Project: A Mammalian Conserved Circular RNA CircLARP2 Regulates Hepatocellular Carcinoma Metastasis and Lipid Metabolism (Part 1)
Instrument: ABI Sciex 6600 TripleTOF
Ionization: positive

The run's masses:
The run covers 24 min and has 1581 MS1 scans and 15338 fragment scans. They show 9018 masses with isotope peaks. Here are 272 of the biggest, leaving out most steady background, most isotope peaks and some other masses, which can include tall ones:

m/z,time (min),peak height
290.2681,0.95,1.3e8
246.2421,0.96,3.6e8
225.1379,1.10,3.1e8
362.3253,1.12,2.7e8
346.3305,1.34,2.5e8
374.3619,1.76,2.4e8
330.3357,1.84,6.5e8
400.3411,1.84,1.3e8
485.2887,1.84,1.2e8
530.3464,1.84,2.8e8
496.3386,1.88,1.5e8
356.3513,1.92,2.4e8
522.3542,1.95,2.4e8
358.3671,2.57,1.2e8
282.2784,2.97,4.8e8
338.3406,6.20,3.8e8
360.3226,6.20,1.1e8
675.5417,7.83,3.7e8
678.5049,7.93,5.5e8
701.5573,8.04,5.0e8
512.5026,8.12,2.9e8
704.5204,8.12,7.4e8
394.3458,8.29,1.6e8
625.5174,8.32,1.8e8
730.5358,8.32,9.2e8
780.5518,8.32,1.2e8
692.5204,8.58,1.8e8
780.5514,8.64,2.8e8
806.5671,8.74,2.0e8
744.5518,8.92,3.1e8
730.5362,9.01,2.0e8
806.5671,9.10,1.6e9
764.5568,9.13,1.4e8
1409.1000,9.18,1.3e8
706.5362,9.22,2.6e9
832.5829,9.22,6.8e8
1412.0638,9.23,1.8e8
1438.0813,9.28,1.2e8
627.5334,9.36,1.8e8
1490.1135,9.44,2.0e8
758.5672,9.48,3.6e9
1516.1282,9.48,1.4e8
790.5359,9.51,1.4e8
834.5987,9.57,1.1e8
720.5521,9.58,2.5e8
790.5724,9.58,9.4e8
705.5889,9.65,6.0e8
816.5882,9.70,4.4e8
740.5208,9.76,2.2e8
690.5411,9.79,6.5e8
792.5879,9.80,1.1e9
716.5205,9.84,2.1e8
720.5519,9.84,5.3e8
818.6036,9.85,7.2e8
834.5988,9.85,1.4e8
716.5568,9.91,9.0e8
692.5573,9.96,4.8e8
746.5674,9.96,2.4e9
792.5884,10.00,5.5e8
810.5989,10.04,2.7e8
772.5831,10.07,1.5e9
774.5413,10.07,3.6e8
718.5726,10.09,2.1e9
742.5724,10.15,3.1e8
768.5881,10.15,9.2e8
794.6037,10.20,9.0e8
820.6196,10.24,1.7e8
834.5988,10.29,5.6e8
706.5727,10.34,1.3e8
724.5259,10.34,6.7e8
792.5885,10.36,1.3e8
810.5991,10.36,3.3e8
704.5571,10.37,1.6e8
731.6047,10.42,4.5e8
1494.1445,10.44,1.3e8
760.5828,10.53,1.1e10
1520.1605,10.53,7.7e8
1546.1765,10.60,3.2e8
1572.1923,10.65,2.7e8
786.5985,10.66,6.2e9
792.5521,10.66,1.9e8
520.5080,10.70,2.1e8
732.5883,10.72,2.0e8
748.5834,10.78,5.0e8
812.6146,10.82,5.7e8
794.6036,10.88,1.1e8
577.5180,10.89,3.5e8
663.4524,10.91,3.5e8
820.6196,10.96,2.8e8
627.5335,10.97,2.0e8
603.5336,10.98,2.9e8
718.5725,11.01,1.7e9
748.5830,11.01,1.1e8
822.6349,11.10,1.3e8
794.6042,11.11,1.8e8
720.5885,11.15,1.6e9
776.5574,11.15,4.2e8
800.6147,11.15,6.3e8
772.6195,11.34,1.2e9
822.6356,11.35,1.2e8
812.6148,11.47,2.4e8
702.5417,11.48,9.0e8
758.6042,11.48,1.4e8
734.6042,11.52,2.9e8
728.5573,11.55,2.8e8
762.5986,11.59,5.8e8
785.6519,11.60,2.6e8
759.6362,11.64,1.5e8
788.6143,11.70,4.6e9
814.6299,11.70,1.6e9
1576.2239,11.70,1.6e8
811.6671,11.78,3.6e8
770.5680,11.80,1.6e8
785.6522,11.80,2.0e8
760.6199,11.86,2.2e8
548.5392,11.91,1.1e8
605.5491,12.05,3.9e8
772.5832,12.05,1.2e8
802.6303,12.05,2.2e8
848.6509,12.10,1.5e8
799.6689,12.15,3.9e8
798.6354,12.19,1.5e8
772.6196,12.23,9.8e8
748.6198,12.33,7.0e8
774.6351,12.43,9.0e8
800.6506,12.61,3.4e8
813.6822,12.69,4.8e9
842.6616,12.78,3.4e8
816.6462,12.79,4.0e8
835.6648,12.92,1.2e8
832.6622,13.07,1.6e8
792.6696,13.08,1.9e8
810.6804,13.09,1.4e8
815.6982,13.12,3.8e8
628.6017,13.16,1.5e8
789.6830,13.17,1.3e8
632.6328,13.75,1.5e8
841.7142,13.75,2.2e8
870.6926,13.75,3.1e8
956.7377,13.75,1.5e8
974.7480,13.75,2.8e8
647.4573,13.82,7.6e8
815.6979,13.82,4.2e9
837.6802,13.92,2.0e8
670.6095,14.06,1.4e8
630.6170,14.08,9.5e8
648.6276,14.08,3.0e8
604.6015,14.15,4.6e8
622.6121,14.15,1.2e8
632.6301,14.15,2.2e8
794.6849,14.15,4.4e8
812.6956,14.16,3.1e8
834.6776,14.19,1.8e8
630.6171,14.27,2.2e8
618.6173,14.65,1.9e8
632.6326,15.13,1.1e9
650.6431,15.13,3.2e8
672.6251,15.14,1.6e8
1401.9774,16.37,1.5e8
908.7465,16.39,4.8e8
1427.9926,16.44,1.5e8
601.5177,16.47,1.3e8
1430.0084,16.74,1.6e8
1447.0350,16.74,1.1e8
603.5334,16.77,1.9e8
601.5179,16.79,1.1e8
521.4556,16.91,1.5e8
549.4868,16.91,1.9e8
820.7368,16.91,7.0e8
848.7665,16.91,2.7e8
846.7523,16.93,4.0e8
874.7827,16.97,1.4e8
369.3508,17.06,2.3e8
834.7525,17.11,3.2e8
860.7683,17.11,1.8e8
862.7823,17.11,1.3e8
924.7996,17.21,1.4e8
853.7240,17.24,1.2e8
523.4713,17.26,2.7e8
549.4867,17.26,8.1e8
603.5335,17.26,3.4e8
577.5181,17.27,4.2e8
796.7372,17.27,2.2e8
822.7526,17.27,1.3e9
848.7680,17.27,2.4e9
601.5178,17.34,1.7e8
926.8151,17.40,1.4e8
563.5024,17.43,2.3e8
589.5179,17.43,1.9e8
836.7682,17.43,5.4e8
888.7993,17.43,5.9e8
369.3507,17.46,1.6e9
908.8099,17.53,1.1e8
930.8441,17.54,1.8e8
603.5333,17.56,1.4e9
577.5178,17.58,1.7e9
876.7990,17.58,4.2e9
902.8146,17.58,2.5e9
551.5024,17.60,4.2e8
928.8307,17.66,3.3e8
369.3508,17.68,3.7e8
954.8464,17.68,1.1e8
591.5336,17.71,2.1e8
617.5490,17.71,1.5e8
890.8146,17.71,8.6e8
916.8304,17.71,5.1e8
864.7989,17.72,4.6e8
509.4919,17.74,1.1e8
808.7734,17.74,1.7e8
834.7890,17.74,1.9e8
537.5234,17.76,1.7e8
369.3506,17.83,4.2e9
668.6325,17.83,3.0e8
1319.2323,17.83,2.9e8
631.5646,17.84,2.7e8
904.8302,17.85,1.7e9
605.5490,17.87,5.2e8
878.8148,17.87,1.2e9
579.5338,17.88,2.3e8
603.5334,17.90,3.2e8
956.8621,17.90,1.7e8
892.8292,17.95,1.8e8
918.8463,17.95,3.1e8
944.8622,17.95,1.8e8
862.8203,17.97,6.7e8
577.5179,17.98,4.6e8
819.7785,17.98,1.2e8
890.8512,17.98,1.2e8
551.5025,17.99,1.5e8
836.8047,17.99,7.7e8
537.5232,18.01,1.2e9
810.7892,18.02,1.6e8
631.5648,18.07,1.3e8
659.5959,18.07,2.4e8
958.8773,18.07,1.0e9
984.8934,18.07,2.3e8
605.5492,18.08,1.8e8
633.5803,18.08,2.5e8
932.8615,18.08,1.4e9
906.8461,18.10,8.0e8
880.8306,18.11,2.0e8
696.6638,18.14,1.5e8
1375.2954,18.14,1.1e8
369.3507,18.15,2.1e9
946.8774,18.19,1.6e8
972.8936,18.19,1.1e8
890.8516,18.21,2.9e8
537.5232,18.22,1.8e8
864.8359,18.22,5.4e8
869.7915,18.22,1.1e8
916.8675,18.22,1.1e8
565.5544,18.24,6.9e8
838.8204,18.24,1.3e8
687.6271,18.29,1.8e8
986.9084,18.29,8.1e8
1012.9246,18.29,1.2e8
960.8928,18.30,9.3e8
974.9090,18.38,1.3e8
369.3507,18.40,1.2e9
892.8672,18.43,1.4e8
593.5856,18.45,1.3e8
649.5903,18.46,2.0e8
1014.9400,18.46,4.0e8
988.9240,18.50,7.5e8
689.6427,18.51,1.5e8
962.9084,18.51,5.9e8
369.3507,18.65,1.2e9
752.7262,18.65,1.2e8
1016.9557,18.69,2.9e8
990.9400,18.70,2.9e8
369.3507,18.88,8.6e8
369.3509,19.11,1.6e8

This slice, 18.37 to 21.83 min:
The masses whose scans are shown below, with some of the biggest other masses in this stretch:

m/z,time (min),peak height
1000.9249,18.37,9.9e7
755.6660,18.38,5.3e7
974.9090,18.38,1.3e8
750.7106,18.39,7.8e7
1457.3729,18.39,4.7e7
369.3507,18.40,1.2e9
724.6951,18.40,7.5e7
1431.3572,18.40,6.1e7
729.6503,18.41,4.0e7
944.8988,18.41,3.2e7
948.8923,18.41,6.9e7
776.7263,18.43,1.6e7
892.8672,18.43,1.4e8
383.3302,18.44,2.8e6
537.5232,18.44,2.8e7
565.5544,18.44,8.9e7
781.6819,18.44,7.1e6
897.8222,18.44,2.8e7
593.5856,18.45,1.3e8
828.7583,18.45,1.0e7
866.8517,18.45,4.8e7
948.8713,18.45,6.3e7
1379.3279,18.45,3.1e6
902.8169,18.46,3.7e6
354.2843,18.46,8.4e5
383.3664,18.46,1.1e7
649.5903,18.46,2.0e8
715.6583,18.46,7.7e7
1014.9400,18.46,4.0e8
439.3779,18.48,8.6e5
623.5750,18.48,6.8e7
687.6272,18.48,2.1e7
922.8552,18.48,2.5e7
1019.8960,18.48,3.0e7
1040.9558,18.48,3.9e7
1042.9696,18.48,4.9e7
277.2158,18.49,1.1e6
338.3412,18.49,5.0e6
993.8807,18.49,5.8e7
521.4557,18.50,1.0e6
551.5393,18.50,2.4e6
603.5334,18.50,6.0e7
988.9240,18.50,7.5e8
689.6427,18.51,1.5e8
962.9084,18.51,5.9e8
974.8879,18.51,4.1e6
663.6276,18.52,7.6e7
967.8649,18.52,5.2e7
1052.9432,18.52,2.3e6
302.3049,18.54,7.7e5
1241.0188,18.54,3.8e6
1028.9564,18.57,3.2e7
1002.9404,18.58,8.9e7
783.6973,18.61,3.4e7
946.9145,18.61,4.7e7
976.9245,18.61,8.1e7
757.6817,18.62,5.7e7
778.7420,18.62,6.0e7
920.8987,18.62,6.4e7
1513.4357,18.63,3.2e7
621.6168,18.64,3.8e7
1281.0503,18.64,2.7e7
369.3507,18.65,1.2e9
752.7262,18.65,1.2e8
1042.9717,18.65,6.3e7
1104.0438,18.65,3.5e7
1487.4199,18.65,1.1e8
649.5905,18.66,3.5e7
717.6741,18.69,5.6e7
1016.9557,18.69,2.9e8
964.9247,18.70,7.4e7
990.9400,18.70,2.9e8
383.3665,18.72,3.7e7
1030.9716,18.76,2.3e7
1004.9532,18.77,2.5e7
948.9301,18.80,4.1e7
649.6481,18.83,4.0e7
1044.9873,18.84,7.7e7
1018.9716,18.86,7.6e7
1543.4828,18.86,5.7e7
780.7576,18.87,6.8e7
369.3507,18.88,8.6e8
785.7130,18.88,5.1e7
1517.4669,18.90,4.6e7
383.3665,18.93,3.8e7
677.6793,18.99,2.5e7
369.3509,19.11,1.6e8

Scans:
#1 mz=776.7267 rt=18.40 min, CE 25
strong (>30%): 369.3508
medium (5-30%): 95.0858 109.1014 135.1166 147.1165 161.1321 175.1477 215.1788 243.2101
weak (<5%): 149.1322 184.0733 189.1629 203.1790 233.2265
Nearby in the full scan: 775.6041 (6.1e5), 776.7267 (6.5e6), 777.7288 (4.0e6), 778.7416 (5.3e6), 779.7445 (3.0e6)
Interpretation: Tentatively the lipid CE 26:3 (C53H90O2, [M+NH4]+). (p = 0.63).
Peak assignments:
- 369.3508 C27H45+
- 243.2101 C18H27+
- 233.2265 C17H29+
- 215.1788 C16H23+
- 203.1790 C15H23+
- 175.1477 C13H19+
- 161.1321 C12H17+
- 149.1322 C11H17+
- 147.1165 C11H15+
- 135.1166 C10H15+
- 109.1014 C8H13+
- 95.0858 C7H11+

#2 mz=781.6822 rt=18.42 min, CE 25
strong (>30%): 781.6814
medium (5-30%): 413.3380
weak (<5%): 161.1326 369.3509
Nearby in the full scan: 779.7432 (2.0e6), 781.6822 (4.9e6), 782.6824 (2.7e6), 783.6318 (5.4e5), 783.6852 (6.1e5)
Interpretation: Appears at about the same time as scan 1, and the two masses fit one molecule, C53H90O2, as [M+NH4]+ there and [M+Na]+ here. So this ion is probably C53H90NaO2+.

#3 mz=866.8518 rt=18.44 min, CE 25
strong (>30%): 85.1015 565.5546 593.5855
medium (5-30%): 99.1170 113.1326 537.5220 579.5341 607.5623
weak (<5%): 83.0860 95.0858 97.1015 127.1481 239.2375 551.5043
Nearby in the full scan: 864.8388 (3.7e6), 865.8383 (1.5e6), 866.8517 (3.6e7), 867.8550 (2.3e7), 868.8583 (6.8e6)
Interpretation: Ion formula probably C55H112NO5+.
Peak assignments:
- 593.5855 C39H77O3+
- 565.5546 C37H73O3+
- 127.1481 C9H19+
- 113.1326 C8H17+
- 99.1170 C7H15+
- 85.1015 C6H13+

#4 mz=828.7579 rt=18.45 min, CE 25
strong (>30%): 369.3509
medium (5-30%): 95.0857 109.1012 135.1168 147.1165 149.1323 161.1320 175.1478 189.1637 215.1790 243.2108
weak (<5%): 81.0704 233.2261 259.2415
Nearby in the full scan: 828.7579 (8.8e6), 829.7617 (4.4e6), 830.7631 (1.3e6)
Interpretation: [M+NH4]+ of CE 30:5, C57H94O2. (p = 0.92).
Peak assignments:
- 369.3509 C27H45+
- 259.2415 C19H31+
- 243.2108 C18H27+
- 233.2261 C17H29+
- 215.1790 C16H23+
- 189.1637 C14H21+
- 175.1478 C13H19+
- 161.1320 C12H17+
- 149.1323 C11H17+
- 147.1165 C11H15+
- 135.1168 C10H15+
- 109.1012 C8H13+
- 95.0857 C7H11+
- 81.0704 C6H9+

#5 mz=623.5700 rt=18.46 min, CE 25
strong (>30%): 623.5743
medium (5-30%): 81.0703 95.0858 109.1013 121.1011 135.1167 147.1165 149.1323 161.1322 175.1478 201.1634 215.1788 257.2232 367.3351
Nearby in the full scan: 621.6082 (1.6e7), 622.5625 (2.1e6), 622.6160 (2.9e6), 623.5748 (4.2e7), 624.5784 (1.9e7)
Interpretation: Small ions: 161.1322 C12H17+, 149.1323 C11H17+, 147.1165 C11H15+, 135.1167 C10H15+, 121.1011 C9H13+, 109.1013 C8H13+, 95.0858 C7H11+, 81.0703 C6H9+. Ranked ion formulas (unconfirmed): C38H75N2O4+ 0.47.

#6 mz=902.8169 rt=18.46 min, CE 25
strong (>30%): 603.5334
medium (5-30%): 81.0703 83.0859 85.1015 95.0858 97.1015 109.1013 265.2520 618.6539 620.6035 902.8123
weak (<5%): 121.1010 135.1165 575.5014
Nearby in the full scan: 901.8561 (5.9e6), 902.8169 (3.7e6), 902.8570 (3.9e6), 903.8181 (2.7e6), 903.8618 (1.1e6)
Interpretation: C57H108NO6+; most likely C57H104O6 as [M+NH4]+. No structure assigned. (p = 0.91) The spectrum may be mixed.
Peak assignments:
- 902.8123 precursor
- 618.6539 C42H84NO+
- 603.5334 C39H71O4+
- 265.2520 C18H33O+
- 121.1010 C9H13+
- 109.1013 C8H13+
- 97.1015 C7H13+
- 95.0858 C7H11+
- 85.1015 C6H13+
- 83.0859 C6H11+
- 81.0703 C6H9+

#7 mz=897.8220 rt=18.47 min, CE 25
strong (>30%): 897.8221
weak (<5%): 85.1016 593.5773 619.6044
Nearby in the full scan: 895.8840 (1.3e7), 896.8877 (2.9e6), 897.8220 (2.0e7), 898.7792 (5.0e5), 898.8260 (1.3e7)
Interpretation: Ion formula probably C57H110NaO5+.
Peak assignments:
- 897.8221 precursor
- 619.6044 C41H79O3+
- 85.1016 C6H13+

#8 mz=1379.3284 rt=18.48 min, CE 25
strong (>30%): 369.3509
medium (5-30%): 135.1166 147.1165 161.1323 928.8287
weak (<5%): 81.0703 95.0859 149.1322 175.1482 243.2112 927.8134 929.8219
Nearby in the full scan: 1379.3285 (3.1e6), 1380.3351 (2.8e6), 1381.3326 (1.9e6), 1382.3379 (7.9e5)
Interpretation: Small ions: 161.1323 C12H17+, 147.1165 C11H15+, 135.1166 C10H15+.

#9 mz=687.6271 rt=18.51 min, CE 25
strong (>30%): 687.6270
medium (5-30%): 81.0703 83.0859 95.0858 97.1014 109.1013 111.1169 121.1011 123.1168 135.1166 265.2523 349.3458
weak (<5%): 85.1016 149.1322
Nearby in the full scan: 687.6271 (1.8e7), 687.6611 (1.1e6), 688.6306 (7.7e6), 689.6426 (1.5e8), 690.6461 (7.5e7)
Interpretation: Ion formula C45H83O4+; adduct and structure open. (p = 0.99). Likely class: Glycerolipids.
Peak assignments:
- 687.6270 precursor
- 349.3458 C24H45O+
- 265.2523 C18H33O+
- 149.1322 C11H17+
- 135.1166 C10H15+
- 123.1168 C9H15+
- 121.1011 C9H13+
- 111.1169 C8H15+
- 109.1013 C8H13+
- 97.1014 C7H13+
- 95.0858 C7H11+
- 85.1016 C6H13+
- 83.0859 C6H11+
- 81.0703 C6H9+

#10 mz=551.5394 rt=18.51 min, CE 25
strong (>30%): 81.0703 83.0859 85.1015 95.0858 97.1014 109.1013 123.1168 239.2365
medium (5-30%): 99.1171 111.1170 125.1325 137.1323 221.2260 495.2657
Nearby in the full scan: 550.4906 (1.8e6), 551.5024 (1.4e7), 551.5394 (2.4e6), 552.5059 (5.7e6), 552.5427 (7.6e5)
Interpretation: Ion formula C36H71O3+; adduct and structure open. (p = 0.97).
Peak assignments:
- 239.2365 C16H31O+
- 221.2260 C16H29+
- 137.1323 C10H17+
- 125.1325 C9H17+
- 123.1168 C9H15+
- 111.1170 C8H15+
- 109.1013 C8H13+
- 99.1171 C7H15+
- 97.1014 C7H13+
- 95.0858 C7H11+
- 85.1015 C6H13+
- 83.0859 C6H11+
- 81.0703 C6H9+

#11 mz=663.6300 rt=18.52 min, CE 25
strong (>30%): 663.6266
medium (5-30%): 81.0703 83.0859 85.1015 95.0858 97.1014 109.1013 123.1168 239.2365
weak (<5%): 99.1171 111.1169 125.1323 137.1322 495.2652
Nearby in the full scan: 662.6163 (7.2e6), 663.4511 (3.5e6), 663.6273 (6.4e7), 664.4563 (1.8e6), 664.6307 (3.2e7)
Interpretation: Small ions: 137.1322 C10H17+, 125.1323 C9H17+, 123.1168 C9H15+, 111.1169 C8H15+, 109.1013 C8H13+, 99.1171 C7H15+, 97.1014 C7H13+, 95.0858 C7H11+, 85.1015 C6H13+, 83.0859 C6H11+, 81.0703 C6H9+.

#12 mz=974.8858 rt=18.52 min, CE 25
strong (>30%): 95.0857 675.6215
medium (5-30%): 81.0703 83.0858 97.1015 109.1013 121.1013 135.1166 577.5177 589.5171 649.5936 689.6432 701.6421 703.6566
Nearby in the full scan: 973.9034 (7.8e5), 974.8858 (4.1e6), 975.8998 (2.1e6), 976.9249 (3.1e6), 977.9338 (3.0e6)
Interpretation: Small ions: 135.1166 C10H15+, 121.1013 C9H13+, 109.1013 C8H13+, 97.1015 C7H13+, 95.0857 C7H11+, 83.0858 C6H11+, 81.0703 C6H9+.

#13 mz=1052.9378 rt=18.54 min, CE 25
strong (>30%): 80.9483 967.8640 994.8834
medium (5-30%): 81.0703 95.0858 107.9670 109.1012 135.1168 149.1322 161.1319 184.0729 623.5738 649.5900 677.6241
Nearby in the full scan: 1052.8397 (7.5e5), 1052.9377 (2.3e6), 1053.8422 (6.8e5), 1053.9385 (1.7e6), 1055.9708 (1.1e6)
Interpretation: Small ions: 149.1322 C11H17+, 135.1168 C10H15+, 109.1012 C8H13+, 95.0858 C7H11+, 81.0703 C6H9+.

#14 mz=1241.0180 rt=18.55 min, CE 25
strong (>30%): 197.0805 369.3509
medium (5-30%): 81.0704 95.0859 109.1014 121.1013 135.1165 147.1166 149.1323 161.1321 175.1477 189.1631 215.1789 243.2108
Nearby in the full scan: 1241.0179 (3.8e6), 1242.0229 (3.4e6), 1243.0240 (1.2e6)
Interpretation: Small ions: 161.1321 C12H17+, 149.1323 C11H17+, 147.1166 C11H15+, 135.1165 C10H15+, 121.1013 C9H13+, 109.1014 C8H13+, 95.0859 C7H11+, 81.0704 C6H9+.

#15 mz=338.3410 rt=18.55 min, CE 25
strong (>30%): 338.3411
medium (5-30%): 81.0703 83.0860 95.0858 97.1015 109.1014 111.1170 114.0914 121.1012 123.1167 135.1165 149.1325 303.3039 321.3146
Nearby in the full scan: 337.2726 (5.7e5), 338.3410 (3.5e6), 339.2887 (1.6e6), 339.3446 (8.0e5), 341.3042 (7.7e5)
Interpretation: C22H44NO+; most likely C22H43NO as [M+H]+. No structure assigned. (p = 0.98).
Peak assignments:
- 338.3411 precursor
- 321.3146 C22H41O+ loss of NH3
- 149.1325 C11H17+
- 135.1165 C10H15+
- 123.1167 C9H15+
- 121.1012 C9H13+
- 114.0914 C6H12NO+
- 111.1170 C8H15+
- 109.1014 C8H13+
- 97.1015 C7H13+
- 95.0858 C7H11+
- 83.0860 C6H11+
- 81.0703 C6H9+

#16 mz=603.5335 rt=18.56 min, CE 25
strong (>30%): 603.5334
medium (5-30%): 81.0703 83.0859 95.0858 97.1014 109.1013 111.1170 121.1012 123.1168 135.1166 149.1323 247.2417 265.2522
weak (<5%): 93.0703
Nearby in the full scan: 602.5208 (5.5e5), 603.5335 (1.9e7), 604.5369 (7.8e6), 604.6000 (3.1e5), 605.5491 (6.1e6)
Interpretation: Ion formula C39H71O4+; adduct and structure open. (p = 1.00). Likely class: Glycerolipids.
Peak assignments:
- 603.5334 precursor
- 265.2522 C18H33O+
- 247.2417 C18H31+
- 149.1323 C11H17+
- 135.1166 C10H15+
- 123.1168 C9H15+
- 121.1012 C9H13+
- 111.1170 C8H15+
- 109.1013 C8H13+
- 97.1014 C7H13+
- 95.0858 C7H11+
- 93.0703 C7H9+
- 83.0859 C6H11+
- 81.0703 C6H9+

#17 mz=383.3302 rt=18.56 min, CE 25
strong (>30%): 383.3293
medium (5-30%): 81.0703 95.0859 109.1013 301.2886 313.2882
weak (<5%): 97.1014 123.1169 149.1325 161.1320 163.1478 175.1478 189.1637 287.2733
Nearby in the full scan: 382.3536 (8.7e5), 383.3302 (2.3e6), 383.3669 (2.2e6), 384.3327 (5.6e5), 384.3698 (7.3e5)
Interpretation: Ion formula C27H43O+; adduct and structure open. (p = 0.98).
Peak assignments:
- 383.3293 precursor
- 301.2886 C22H37+ loss of C5H6O
- 287.2733 C21H35+ loss of C6H8O
- 189.1637 C14H21+
- 175.1478 C13H19+
- 163.1478 C12H19+
- 161.1320 C12H17+
- 149.1325 C11H17+
- 123.1169 C9H15+
- 109.1013 C8H13+
- 97.1014 C7H13+
- 95.0859 C7H11+
- 81.0703 C6H9+

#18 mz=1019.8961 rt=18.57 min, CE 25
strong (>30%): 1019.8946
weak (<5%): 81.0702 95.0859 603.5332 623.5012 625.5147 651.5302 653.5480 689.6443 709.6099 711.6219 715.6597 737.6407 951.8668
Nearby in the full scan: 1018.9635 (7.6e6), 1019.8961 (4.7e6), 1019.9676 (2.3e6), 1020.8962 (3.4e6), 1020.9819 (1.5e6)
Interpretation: Ion formula probably C65H120NaO6+.
Peak assignments:
- 1019.8946 precursor
- 737.6407 C47H86NaO4+
- 709.6099 C45H82NaO4+
- 653.5480 C41H74NaO4+
- 623.5012 C39H68NaO4+
- 603.5332 C37H72NaO4+
- 95.0859 C7H11+
- 81.0702 C6H9+

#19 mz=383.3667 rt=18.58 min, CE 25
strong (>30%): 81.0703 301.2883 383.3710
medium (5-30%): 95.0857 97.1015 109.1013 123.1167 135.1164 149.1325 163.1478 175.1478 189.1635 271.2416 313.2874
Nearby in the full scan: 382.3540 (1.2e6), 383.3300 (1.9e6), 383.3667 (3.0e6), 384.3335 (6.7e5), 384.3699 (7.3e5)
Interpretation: Ion formula C28H47+; adduct and structure open. (p = 0.95).
Peak assignments:
- 383.3710 precursor
- 301.2883 C22H37+ loss of C6H10
- 271.2416 C20H31+
- 189.1635 C14H21+
- 175.1478 C13H19+
- 163.1478 C12H19+
- 149.1325 C11H17+
- 135.1164 C10H15+
- 123.1167 C9H15+
- 109.1013 C8H13+
- 97.1015 C7H13+
- 95.0857 C7H11+
- 81.0703 C6H9+

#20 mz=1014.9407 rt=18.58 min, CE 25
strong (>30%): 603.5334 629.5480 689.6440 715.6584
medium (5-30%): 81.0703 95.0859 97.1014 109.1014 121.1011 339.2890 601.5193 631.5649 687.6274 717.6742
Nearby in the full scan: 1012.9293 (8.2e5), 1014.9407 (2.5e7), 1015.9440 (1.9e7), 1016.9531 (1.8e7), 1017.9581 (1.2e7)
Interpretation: Level 3: TG 62:3 | C65H120O6 | [M+NH4]+.
Peak assignments:
- 717.6742 C47H89O4+
- 715.6584 C47H87O4+
- 689.6440 C45H85O4+
- 687.6274 C45H83O4+
- 631.5649 C41H75O4+
- 603.5334 C39H71O4+
- 601.5193 C39H69O4+
- 339.2890 C21H39O3+
- 121.1011 C9H13+
- 109.1014 C8H13+
- 97.1014 C7H13+
- 95.0859 C7H11+
- 81.0703 C6H9+

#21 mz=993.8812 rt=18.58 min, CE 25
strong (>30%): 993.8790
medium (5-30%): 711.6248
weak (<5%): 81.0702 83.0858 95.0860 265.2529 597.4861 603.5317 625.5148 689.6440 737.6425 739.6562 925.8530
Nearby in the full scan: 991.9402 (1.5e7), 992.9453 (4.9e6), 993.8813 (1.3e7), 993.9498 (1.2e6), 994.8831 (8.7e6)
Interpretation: Ion formula probably C63H118NaO6+.
Peak assignments:
- 993.8790 precursor
- 739.6562 C47H88NaO4+
- 737.6425 C47H86NaO4+
- 711.6248 C45H84NaO4+
- 603.5317 C37H72NaO4+
- 597.4861 C37H66NaO4+
- 265.2529 C18H33O+
- 95.0860 C7H11+
- 83.0858 C6H11+
- 81.0702 C6H9+

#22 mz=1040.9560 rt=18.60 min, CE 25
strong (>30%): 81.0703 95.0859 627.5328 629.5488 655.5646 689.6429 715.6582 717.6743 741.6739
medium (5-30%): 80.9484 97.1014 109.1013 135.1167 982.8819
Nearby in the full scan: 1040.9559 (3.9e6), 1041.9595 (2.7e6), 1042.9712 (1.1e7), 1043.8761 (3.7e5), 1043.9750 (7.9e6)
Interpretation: Ion formula probably C67H126NO6+. (p = 0.89).
Peak assignments:
- 982.8819 C63H116NO6+ loss of C4H10
- 741.6739 C49H89O4+
- 717.6743 C47H89O4+
- 715.6582 C47H87O4+
- 689.6429 C45H85O4+
- 655.5646 C43H75O4+
- 629.5488 C41H73O4+
- 135.1167 C10H15+
- 109.1013 C8H13+
- 97.1014 C7H13+
- 95.0859 C7H11+
- 81.0703 C6H9+

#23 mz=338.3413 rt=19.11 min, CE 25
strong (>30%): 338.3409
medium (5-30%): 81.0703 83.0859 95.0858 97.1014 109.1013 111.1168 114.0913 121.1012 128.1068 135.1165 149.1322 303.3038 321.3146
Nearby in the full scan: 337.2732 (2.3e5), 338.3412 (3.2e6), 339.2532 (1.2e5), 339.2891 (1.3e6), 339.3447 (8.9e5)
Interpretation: C22H44NO+; most likely C22H43NO as [M+H]+. No structure assigned. (p = 0.99).
Peak assignments:
- 338.3409 precursor
- 321.3146 C22H41O+ loss of NH3
- 149.1322 C11H17+
- 135.1165 C10H15+
- 128.1068 C7H14NO+
- 121.1012 C9H13+
- 114.0913 C6H12NO+
- 111.1168 C8H15+
- 109.1013 C8H13+
- 97.1014 C7H13+
- 95.0858 C7H11+
- 83.0859 C6H11+
- 81.0703 C6H9+

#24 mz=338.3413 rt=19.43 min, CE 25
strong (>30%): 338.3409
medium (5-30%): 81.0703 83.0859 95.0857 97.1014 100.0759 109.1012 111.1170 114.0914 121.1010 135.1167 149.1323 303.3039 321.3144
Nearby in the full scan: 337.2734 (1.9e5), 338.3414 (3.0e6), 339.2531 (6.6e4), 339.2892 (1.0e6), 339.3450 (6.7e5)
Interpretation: Ion formula C22H44NO+; adduct and structure open. (p = 1.00). Likely class: Fatty Acyls.
Peak assignments:
- 338.3409 precursor
- 149.1323 C11H17+
- 135.1167 C10H15+
- 121.1010 C9H13+
- 114.0914 C6H12NO+
- 111.1170 C8H15+
- 109.1012 C8H13+
- 100.0759 C5H10NO+
- 97.1014 C7H13+
- 95.0857 C7H11+
- 83.0859 C6H11+
- 81.0703 C6H9+

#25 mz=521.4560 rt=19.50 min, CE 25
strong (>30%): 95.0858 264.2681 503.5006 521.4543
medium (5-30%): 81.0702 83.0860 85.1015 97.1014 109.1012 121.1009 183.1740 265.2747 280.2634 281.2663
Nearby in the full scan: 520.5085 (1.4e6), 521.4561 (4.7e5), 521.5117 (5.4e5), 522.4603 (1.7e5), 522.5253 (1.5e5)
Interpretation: Small ions: 121.1009 C9H13+, 109.1012 C8H13+, 97.1014 C7H13+, 95.0858 C7H11+, 85.1015 C6H13+, 83.0860 C6H11+, 81.0702 C6H9+. The spectrum may be mixed.

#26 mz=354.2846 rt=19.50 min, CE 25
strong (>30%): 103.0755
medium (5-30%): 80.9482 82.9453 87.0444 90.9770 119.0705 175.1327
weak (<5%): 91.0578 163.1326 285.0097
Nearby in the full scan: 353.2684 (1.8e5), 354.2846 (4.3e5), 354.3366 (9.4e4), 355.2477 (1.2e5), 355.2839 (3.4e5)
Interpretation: Ion formula probably C17H40NO6+. (p = 0.67).
Peak assignments:
- 175.1327 C9H19O3+
- 163.1326 C8H19O3+
- 119.0705 C5H11O3+
- 103.0755 C5H11O2+
- 87.0444 C4H7O2+
Ranked candidates for C17H36O6 [M+NH4]+:
- CCCCOCCOCCOCOCCOCCOCCCC, p=33%
- other, p=67%

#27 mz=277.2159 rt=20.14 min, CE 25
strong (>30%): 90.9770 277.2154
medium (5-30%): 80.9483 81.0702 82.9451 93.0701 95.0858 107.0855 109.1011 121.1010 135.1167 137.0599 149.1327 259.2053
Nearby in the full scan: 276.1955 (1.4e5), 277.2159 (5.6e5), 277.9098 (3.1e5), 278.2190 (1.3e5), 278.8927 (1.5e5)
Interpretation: Ion formula C18H29O2+; adduct and structure open. May be an in-source fragment.

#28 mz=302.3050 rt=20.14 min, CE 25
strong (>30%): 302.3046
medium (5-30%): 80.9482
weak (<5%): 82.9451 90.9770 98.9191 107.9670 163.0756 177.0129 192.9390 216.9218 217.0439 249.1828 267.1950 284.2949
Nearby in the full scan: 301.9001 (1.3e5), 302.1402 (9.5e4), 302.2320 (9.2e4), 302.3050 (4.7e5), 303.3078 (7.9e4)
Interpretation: Ion formula probably C18H40NO2+. This spectrum alone may not be enough to confirm it.

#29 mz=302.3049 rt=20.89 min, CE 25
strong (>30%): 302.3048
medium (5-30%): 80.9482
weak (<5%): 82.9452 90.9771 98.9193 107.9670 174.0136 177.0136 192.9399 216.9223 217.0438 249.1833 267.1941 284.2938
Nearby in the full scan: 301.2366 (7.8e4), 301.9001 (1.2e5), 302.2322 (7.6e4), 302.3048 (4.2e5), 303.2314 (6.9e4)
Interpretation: Not annotated.

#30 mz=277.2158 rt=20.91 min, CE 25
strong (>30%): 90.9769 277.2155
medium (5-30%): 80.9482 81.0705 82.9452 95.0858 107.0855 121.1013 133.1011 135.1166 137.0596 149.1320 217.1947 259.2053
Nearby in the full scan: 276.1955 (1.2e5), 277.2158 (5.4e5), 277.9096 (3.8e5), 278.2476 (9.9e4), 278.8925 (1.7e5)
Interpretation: Ion formula C18H29O2+; adduct and structure open. May be an in-source fragment.

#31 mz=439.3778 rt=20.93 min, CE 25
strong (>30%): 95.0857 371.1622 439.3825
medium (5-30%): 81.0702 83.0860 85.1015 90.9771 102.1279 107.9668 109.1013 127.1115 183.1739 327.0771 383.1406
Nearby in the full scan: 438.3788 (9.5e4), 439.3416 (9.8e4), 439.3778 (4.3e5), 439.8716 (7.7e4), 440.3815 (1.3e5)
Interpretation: Small ions: 127.1115 C8H15O+, 109.1013 C8H13+, 102.1279 C6H16N+, 95.0857 C7H11+, 85.1015 C6H13+, 83.0860 C6H11+, 81.0702 C6H9+.

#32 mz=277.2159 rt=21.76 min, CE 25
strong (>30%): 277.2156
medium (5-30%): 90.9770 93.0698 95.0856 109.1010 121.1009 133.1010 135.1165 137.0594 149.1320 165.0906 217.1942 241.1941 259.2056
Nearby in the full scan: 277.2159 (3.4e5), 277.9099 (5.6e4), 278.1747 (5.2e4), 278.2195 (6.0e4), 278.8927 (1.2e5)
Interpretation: Ion formula C18H29O2+; adduct and structure open. (p = 1.00).
Peak assignments:
- 277.2156 precursor
- 259.2056 C18H27O+ loss of H2O
- 165.0906 C10H13O2+
- 149.1320 C11H17+
- 137.0594 C8H9O2+
- 135.1165 C10H15+
- 133.1010 C10H13+
- 121.1009 C9H13+
- 109.1010 C8H13+
- 95.0856 C7H11+
- 93.0698 C7H9+

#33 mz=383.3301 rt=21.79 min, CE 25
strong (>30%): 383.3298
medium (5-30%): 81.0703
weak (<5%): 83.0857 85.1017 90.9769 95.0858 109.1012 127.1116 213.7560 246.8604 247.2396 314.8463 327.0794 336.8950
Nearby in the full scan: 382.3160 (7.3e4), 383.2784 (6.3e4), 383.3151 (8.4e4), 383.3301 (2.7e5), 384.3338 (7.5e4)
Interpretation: Ion formula probably C27H43O+. This scan alone may not settle the call.

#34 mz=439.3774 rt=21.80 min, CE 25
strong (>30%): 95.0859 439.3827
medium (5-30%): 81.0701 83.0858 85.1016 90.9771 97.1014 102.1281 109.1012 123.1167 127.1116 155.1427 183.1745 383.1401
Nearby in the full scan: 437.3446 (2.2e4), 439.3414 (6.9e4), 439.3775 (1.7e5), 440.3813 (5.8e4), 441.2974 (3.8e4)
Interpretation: Small ions: 155.1427 C10H19O+, 127.1116 C8H15O+, 123.1167 C9H15+, 109.1012 C8H13+, 102.1281 C6H16N+, 97.1014 C7H13+, 95.0859 C7H11+, 85.1016 C6H13+, 83.0858 C6H11+, 81.0701 C6H9+.

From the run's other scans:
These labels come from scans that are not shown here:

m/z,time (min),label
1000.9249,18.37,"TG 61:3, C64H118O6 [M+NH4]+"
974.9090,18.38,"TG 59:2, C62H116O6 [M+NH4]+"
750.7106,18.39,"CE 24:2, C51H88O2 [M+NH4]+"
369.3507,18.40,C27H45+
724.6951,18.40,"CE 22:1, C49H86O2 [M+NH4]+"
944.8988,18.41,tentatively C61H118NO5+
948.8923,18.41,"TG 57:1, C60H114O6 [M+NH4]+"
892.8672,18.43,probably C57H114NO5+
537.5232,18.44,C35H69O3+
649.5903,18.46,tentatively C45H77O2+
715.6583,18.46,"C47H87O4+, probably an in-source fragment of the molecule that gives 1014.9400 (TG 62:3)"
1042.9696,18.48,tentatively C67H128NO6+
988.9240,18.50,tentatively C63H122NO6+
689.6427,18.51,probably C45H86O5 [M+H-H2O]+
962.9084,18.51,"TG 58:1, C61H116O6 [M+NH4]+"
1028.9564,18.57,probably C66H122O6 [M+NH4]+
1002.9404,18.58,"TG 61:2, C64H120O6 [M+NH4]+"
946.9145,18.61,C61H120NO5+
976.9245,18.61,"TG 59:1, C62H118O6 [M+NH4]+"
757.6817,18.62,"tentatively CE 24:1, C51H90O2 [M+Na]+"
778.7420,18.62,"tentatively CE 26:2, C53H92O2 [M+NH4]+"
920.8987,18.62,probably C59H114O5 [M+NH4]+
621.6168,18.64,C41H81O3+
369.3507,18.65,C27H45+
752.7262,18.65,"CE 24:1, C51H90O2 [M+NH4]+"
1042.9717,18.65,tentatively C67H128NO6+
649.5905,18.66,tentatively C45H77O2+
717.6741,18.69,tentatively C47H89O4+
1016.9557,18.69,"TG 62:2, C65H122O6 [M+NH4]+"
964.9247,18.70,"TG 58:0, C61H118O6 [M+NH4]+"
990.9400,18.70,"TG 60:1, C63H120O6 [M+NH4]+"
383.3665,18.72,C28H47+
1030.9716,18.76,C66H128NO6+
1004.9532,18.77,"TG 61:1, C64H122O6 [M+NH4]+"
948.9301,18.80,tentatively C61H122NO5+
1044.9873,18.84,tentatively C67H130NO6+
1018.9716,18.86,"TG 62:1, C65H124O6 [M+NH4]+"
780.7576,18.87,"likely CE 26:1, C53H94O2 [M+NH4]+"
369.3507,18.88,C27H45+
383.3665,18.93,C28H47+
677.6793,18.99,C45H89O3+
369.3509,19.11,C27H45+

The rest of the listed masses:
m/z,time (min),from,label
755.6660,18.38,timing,probably [M+Na]+ of the molecule that gives 750.7106 (CE 24:2)
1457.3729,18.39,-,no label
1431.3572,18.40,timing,probably [2M+NH4]+ of the molecule that gives 724.6951 (CE 22:1)
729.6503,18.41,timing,probably [M+Na]+ of the molecule that gives 724.6951 (CE 22:1)
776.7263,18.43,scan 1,"tentatively CE 26:3, C53H90O2 [M+NH4]+"
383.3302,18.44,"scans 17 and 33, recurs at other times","C27H43O+ (perhaps background, or a peak's tail)"
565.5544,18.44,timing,probably an in-source fragment of the molecule that gives 866.8517 (tentatively C55H112NO5+)
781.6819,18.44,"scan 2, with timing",probably [M+Na]+ of the molecule that gives 776.7263 (tentatively CE 26:3)
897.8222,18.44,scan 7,tentatively C57H110NaO5+
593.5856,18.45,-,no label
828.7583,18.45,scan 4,"CE 30:5, C57H94O2 [M+NH4]+"
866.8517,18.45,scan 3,tentatively C55H112NO5+
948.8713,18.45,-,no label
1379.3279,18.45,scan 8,no label
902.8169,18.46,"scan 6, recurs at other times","probably C57H104O6 [M+NH4]+ (the spectrum may be mixed) (perhaps background, or a peak's tail)"
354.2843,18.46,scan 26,tentatively C17H40NO6+
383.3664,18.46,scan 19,C28H47+
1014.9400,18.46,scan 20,"TG 62:3, C65H120O6 [M+NH4]+"
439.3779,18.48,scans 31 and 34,no label
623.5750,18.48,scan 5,no label
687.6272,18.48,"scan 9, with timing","C45H83O4+, probably an in-source fragment of the molecule that gives 1014.9400 (TG 62:3)"
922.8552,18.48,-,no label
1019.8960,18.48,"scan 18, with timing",probably [M+Na]+ of the molecule that gives 1014.9400 (TG 62:3)
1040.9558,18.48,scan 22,tentatively C67H126NO6+
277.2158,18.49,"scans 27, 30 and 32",probably C18H29O2+
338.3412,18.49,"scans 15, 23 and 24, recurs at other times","probably C22H43NO [M+H]+ (perhaps background, or a peak's tail)"
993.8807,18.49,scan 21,tentatively C63H118NaO6+
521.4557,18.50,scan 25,no label
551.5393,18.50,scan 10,C36H71O3+
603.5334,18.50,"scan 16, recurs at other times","C39H71O4+ (perhaps background, or a peak's tail)"
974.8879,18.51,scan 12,no label
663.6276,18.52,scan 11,no label
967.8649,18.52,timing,probably [M+Na]+ of the molecule that gives 962.9084 (TG 58:1)
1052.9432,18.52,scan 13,no label
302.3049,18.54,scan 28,tentatively C18H40NO2+
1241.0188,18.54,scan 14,no label
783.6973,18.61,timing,probably [M+Na]+ of the molecule that gives 778.7420 (tentatively CE 26:2)
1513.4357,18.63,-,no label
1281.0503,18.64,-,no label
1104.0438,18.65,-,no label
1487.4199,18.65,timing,probably [2M+NH4]+ of the molecule that gives 752.7262 (CE 24:1)
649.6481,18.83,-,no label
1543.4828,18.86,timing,probably [2M+NH4]+ of the molecule that gives 780.7576 (likely CE 26:1)
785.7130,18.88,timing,probably [M+Na]+ of the molecule that gives 780.7576 (likely CE 26:1)
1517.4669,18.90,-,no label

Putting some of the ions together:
- At 18.39 min, 2 masses probably come from one molecule, CE 24:2 (C51H88O2): 750.7106 [M+NH4]+ and 755.6660 [M+Na]+.
- At 18.40 min, 3 masses probably come from one molecule, CE 22:1 (C49H86O2): 724.6951 [M+NH4]+, 729.6503 [M+Na]+ and 1431.3572 [2M+NH4]+.
- At 18.43 min, 2 masses probably come from one molecule, tentatively CE 26:3 (C53H90O2): 776.7263 [M+NH4]+ and 781.6819 [M+Na]+.
- At 18.46 min, 4 masses probably come from one molecule, TG 62:3 (C65H120O6): 1014.9400 [M+NH4]+, 1019.8960 [M+Na]+, 687.6272 fragment and 715.6583 fragment.
- At 18.51 min, 2 masses probably come from one molecule, TG 58:1 (C61H116O6): 962.9084 [M+NH4]+ and 967.8649 [M+Na]+.
- At 18.62 min, 2 masses probably come from one molecule, tentatively CE 26:2 (C53H92O2): 778.7420 [M+NH4]+ and 783.6973 [M+Na]+.
- At 18.65 min, 2 masses probably come from one molecule, CE 24:1 (C51H90O2): 752.7262 [M+NH4]+ and 1487.4199 [2M+NH4]+.
- At 18.87 min, 3 masses probably come from one molecule, likely CE 26:1 (C53H94O2): 780.7576 [M+NH4]+, 785.7130 [M+Na]+ and 1543.4828 [2M+NH4]+.